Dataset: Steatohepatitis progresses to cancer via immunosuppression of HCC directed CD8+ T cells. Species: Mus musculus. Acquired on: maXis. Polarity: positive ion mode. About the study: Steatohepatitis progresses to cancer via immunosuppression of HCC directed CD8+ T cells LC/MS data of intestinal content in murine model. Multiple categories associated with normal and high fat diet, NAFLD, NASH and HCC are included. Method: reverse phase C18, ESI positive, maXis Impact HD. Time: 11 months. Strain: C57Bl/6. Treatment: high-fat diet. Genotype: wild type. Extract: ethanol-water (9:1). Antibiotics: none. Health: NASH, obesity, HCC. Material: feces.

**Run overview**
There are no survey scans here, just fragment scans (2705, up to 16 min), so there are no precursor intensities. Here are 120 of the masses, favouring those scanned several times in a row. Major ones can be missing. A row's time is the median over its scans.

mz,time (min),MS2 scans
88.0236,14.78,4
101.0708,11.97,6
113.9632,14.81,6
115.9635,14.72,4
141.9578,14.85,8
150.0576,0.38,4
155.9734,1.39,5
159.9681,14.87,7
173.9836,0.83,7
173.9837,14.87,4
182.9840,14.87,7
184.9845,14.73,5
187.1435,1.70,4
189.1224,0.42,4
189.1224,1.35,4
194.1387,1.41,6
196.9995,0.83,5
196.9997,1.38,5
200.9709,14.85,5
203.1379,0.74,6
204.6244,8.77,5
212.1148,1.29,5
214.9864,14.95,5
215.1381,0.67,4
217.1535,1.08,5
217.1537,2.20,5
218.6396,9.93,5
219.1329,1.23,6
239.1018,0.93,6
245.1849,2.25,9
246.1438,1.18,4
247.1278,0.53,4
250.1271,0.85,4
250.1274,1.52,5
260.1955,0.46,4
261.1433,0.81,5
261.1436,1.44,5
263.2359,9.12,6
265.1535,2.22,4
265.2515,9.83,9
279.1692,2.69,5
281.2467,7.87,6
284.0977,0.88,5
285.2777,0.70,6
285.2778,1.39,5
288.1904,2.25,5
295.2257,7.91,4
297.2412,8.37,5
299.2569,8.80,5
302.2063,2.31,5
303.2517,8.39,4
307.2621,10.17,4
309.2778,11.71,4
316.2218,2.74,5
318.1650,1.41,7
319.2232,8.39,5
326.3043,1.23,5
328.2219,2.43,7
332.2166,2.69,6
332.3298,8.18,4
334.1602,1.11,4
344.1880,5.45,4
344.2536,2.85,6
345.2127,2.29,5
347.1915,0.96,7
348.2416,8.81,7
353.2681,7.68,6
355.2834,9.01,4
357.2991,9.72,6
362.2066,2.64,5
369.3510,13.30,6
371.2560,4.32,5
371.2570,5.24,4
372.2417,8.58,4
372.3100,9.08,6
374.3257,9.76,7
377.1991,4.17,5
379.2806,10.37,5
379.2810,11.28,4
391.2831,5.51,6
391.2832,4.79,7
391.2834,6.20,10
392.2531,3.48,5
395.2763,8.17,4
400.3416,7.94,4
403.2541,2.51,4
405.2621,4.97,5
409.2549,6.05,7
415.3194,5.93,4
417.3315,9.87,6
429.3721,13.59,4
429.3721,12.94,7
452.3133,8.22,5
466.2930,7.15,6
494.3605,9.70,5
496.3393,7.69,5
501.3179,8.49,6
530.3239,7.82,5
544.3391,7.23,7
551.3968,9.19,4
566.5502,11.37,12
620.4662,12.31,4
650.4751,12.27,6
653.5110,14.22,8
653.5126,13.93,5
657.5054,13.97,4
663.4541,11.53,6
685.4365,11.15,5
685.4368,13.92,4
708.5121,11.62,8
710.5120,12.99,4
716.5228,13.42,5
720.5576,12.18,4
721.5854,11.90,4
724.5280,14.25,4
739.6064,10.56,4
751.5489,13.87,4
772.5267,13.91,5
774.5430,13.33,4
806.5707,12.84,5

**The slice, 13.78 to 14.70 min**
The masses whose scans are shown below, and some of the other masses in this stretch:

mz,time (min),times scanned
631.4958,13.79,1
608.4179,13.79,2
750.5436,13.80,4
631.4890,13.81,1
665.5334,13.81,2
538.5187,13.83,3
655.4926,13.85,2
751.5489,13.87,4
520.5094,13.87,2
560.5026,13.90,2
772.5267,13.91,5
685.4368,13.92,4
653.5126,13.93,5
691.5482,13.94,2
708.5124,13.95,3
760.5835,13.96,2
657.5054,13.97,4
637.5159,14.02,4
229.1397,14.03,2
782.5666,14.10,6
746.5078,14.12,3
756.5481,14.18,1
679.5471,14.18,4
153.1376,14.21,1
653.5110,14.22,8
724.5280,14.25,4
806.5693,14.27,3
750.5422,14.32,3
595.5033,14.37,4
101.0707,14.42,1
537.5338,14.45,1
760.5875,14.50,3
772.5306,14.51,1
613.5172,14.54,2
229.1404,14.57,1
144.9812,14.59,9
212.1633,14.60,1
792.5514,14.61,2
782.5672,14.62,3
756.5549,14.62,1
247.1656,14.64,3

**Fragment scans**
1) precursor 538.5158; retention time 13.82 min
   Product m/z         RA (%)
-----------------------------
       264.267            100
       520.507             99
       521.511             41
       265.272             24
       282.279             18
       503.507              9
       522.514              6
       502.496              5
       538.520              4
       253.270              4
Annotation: Cer 18:1;O2/16:0, C34H67NO3, [M+H]+; ceramide by its class-specific fragments. Double-bond positions are not determined.
Peaks: 264.267 C18H34N+ | 282.279 C18H36NO+ | 502.496 C34H64NO+ (loss of 2 H2O) | 520.507 C34H66NO2+ (loss of H2O) | 538.520 precursor

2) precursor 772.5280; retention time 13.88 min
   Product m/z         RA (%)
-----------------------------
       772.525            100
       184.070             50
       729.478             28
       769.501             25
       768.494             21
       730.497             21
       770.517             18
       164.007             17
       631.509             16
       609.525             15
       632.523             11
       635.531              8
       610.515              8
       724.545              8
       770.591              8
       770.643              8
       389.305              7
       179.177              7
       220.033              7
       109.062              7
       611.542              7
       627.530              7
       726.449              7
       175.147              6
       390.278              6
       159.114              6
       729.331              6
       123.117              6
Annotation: Tentative composition C45H75NO7P+. A better scan would help confirm this.

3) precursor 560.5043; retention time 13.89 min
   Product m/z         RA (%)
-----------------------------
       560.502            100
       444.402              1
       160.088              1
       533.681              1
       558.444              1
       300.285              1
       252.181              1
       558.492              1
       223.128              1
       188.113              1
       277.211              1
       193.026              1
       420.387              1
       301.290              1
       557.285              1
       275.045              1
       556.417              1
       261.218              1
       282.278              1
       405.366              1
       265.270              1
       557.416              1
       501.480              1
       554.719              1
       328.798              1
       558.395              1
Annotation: Appears at about the same time as scan 1, and together they fit one molecule, C34H67NO3, as [M+H]+ there and [M+Na]+ here. From this scan alone: Tentative composition C36H66NO3+. A better scan would help confirm this.

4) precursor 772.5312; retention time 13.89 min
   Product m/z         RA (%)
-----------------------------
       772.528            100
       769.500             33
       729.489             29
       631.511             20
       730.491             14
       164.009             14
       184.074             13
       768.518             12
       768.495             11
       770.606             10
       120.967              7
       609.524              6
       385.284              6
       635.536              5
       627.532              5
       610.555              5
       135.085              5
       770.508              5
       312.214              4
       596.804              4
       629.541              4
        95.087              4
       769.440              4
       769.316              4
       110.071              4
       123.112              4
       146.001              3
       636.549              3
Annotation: Tentative composition C45H75NO7P+. A better scan would help confirm this.
Peaks: 164.009 C4H7NO4P+ | 312.214 C17H30NO4+ | 385.284 C22H42O3P+ | 609.524 C41H69O3+ | 610.555 C41H72NO2+ | 627.532 C41H71O4+ | 631.511 C43H67O3+ | 635.536 C43H71O3+ | 729.489 C43H70O7P+ (loss of C2H5N) | 772.528 precursor

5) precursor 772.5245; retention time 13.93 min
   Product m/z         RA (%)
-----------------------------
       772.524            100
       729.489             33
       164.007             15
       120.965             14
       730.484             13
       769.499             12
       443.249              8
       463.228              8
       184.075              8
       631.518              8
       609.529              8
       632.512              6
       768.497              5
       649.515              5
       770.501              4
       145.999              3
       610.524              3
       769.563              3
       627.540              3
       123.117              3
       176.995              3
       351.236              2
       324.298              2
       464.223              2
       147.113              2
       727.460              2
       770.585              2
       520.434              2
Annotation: Tentative composition C43H76NNaO7P+.

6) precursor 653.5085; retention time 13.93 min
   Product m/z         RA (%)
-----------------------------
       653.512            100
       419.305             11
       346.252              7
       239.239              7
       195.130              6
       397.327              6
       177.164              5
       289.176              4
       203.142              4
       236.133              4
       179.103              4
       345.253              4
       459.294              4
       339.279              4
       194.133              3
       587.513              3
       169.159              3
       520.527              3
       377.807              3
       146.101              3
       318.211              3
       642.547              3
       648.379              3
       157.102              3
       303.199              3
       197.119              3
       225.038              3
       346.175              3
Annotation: Tentative composition C40H70NaO5+. Another ion of the same compound would help confirm this.

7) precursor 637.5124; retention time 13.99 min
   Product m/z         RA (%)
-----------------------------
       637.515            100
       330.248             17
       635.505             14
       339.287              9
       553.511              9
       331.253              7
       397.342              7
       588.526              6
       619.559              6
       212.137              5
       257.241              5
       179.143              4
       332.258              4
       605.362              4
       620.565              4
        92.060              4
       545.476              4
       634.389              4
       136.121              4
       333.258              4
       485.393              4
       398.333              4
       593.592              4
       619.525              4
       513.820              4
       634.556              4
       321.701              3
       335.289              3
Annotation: Tentative composition C40H70NaO4+. Another ion of the same compound would help confirm this.

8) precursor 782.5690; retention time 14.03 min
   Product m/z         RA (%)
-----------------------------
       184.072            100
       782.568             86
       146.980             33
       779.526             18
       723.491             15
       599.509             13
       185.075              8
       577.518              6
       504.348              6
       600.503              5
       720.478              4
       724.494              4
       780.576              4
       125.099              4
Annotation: The ion is C42H82NNaO8P+. Likely class: Glycerophospholipids.
Peaks: 146.980 C2H5NaO4P+ | 599.509 C34H73NaO4P+ | 600.503 C33H72NNaO4P+ | 723.491 C39H73NaO8P+ (loss of C3H9N) | 782.568 precursor

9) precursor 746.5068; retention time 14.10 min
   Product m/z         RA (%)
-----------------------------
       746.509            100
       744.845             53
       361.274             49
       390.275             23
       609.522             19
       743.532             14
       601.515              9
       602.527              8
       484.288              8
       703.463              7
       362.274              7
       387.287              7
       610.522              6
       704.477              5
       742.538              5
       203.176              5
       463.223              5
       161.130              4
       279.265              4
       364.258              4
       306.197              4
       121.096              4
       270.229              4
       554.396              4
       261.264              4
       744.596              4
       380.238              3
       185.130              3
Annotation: Tentative composition C43H73NO7P+. A better scan would help confirm this.
Peaks: 361.274 C23H37O3+ | 364.258 C18H39NO4P+ | 380.238 C28H30N+ | 387.287 C25H39O3+ | 463.223 C25H36O6P+ | 554.396 C31H57NO5P+ | 601.515 C39H69O4+ | 602.527 C42H68NO+ | 609.522 C41H69O3+ | 703.463 C41H68O7P+ (loss of C2H5N) | 746.509 precursor

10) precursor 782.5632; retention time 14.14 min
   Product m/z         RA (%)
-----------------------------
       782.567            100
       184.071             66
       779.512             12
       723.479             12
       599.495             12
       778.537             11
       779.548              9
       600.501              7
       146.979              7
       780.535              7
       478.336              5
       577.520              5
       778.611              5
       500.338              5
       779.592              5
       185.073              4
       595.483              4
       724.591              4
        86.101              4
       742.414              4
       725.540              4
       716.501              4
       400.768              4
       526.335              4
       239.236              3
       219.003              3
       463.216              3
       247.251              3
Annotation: Tentative composition C42H82NNaO8P+. Likely class: Glycerophospholipids.
Peaks: 239.236 C16H31O+ | 725.540 C40H79NaO7P+ (loss of C2H3NO) | 782.567 precursor

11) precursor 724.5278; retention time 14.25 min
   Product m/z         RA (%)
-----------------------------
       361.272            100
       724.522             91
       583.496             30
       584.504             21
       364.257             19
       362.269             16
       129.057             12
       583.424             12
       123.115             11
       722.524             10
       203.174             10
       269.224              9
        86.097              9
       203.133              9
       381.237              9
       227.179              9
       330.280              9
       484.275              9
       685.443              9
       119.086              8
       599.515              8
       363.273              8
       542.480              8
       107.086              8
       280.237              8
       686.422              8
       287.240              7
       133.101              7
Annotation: The ion is C41H75NO7P+. Likely class: Glycerophospholipids.
Peaks: 86.097 C5H12N+ | 107.086 C8H11+ | 119.086 C9H11+ | 129.057 C9H7N+• | 133.101 C10H13+ | 227.179 C17H23+ | 269.224 C20H29+ | 330.280 C22H36NO+ | 361.272 C23H37O3+ | 362.269 C22H36NO3+ | 364.257 C18H39NO4P+ | 381.237 C18H38O6P+ | 584.504 C38H66NO3+ | 599.515 C36H72O4P+ | 724.522 precursor

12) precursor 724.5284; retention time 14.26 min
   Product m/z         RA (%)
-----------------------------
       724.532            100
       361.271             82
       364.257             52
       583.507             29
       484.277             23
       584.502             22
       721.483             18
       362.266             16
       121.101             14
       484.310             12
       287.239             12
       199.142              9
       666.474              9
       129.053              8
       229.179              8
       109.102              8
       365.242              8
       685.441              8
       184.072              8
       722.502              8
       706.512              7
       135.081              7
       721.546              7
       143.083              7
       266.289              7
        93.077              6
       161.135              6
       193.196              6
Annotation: The ion is C41H75NO7P+. Likely class: Glycerophospholipids.
Peaks: 109.102 C8H13+ | 121.101 C9H13+ | 184.072 C5H15NO4P+ | 193.196 C14H25+ | 229.179 C13H25O3+ | 361.271 C23H37O3+ | 364.257 C22H36O4+• | 365.242 C18H38O5P+ | 484.277 C25H43NO6P+ | 583.507 C39H67O3+ | 584.502 C38H66NO3+ | 706.512 C41H73NO6P+ (loss of H2O) | 724.532 precursor

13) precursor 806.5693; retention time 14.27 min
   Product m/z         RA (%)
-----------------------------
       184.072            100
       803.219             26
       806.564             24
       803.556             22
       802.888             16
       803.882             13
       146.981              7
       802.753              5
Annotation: C46H81NO8P+; most likely C46H80NO8P as [M+H]+. No structure assigned. Likely class: Glycerophospholipids.
Peaks: 184.072 C5H15NO4P+ | 806.564 precursor

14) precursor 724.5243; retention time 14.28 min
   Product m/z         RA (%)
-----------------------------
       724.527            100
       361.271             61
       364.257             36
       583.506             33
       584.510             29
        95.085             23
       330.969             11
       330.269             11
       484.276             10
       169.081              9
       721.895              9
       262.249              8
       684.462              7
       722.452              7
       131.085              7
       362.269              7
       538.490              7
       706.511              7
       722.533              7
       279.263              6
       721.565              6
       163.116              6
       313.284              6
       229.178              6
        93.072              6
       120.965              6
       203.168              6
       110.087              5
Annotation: Likely the lipid PE O-36:5 (C41H74NO7P, [M+H]+).
Peaks: 95.085 C7H11+ | 131.085 C10H11+ | 229.178 C13H25O3+ | 361.271 C23H37O3+ | 362.269 C22H36NO3+ | 364.257 C18H39NO4P+ | 583.506 C39H67O3+ | 706.511 C41H73NO6P+ (loss of H2O) | 724.527 precursor

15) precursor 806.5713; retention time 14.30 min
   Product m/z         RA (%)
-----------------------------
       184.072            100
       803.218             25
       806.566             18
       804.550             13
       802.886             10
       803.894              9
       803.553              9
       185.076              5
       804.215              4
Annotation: Lipid: PC 38:6 (C46H80NO8P, [M+H]+). Sum composition; the individual chains are not resolved.
Peaks: 184.072 C5H15NO4P+ | 806.566 precursor

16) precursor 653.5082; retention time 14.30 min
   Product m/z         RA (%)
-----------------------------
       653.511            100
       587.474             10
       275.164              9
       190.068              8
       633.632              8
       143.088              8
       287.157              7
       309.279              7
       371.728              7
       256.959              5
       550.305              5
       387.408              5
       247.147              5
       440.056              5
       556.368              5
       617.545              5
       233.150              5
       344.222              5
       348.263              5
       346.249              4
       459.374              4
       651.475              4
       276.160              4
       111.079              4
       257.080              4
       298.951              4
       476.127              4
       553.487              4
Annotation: Tentative composition C40H70NaO5+. Another ion of the same compound would help confirm this.

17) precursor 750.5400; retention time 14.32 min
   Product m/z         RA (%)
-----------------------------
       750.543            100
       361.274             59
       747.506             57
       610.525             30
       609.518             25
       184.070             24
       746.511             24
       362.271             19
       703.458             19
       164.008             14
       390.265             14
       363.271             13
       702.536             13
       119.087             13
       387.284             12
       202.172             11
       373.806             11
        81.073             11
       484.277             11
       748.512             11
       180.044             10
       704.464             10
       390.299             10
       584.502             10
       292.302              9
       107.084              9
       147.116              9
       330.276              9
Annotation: Tentative composition C43H77NO7P+.

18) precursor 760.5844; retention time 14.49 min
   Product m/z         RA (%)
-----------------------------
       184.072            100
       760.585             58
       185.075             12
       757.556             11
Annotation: Level 3: PC 34:1 | C42H82NO8P | [M+H]+. Only the total of carbons and double bonds is known.
Peaks: 184.072 C5H15NO4P+ | 760.585 precursor

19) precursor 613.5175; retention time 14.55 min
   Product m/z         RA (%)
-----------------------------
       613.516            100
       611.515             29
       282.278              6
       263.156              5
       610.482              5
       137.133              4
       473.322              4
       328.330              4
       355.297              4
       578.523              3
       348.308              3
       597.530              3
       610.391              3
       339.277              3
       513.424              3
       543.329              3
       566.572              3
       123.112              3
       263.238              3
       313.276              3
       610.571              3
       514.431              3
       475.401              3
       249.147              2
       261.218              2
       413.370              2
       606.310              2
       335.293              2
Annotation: Tentative composition C40H69O4+. A better scan would help confirm this.

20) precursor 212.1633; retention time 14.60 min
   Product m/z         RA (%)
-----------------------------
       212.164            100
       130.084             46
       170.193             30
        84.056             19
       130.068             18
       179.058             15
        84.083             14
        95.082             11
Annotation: The ion is C12H22NO2+. A better scan would help confirm this.

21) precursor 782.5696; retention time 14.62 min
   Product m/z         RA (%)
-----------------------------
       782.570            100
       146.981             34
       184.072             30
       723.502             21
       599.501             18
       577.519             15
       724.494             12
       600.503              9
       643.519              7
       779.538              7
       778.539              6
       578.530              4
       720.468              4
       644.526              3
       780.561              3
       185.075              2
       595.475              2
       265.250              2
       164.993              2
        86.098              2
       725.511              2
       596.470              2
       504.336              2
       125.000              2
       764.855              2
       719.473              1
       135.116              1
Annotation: C42H82NNaO8P+; most likely C42H82NO8P as [M+Na]+. No structure assigned. Likely class: Glycerophospholipids.
Peaks: 135.116 C10H15+ | 146.981 C2H5NaO4P+ | 577.519 C37H69O4+ | 600.503 C33H72NNaO4P+ | 644.526 C40H70NO5+ | 725.511 C39H75NaO8P+ (loss of C3H7N) | 782.570 precursor

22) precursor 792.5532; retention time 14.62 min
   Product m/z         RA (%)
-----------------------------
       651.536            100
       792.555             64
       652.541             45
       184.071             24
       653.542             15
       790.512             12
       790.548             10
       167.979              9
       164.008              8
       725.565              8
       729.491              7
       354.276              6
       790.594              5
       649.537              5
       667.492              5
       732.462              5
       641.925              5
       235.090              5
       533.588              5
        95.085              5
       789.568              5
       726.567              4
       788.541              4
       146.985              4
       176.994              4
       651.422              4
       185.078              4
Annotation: The ion is C45H79NO8P+. Likely class: Glycerophospholipids.
Peaks: 95.085 C7H11+ | 176.994 C5H6O5P+ | 651.536 C43H71O4+ | 792.555 precursor

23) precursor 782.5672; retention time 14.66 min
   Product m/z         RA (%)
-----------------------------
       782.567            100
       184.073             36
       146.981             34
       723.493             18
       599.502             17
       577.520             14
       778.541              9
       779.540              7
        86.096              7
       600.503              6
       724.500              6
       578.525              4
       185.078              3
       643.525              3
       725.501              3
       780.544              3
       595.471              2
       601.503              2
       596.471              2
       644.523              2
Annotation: The ion is C42H82NNaO8P+. Likely class: Glycerophospholipids.
Peaks: 86.096 C5H12N+ | 146.981 C2H5NaO4P+ | 577.520 C37H69O4+ | 723.493 C39H73NaO8P+ (loss of C3H9N) | 782.567 precursor

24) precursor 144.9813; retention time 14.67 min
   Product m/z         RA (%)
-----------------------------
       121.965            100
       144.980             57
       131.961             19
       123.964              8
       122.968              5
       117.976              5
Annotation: Reads as inorganic or metal-containing ion.

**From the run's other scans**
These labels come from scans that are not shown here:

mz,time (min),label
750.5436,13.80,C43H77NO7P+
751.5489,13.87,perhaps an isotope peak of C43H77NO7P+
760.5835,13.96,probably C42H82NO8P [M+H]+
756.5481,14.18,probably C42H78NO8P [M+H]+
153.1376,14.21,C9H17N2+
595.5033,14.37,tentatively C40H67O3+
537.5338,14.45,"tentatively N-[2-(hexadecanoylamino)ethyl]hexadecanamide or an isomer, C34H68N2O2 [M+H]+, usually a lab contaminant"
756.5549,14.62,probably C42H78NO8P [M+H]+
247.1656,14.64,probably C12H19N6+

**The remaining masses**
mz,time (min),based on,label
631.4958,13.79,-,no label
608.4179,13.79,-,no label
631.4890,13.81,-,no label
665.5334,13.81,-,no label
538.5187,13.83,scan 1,"Cer 18:1;O2/16:0, C34H67NO3 [M+H]+"
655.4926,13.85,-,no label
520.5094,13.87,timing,probably [M+H-H2O]+ of the molecule that gives 538.5187 (Cer 18:1;O2/16:0)
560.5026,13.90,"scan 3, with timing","tentatively C36H66NO3+, though it may just be [M+Na]+ of the molecule that gives 538.5187 (Cer 18:1;O2/16:0)"
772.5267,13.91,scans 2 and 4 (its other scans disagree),tentatively C45H75NO7P+
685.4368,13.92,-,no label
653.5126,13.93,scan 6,tentatively C40H70NaO5+
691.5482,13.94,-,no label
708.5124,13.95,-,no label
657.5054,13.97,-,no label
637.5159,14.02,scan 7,tentatively C40H70NaO4+
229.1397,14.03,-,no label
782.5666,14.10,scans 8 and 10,C42H82NNaO8P+
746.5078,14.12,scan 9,tentatively C43H73NO7P+
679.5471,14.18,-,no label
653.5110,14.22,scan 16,tentatively C40H70NaO5+
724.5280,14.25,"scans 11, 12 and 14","likely PE O-36:5, C41H74NO7P [M+H]+"
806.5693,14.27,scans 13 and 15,"PC 38:6, C46H80NO8P [M+H]+"
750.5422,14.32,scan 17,tentatively C43H77NO7P+
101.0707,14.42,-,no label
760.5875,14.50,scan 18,"PC 34:1, C42H82NO8P [M+H]+"
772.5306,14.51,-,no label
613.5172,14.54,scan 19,tentatively C40H69O4+
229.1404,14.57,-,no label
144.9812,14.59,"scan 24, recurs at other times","probably an inorganic or metal-containing ion (perhaps background, or a peak's tail)"
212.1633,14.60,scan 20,probably C12H22NO2+
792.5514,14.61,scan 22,C45H79NO8P+
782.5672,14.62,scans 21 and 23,probably C42H82NO8P [M+Na]+

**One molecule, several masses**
- At 13.83 min, 2 masses probably come from one molecule, Cer 18:1;O2/16:0 (C34H67NO3): 538.5187 [M+H]+ and 520.5094 [M+H-H2O]+.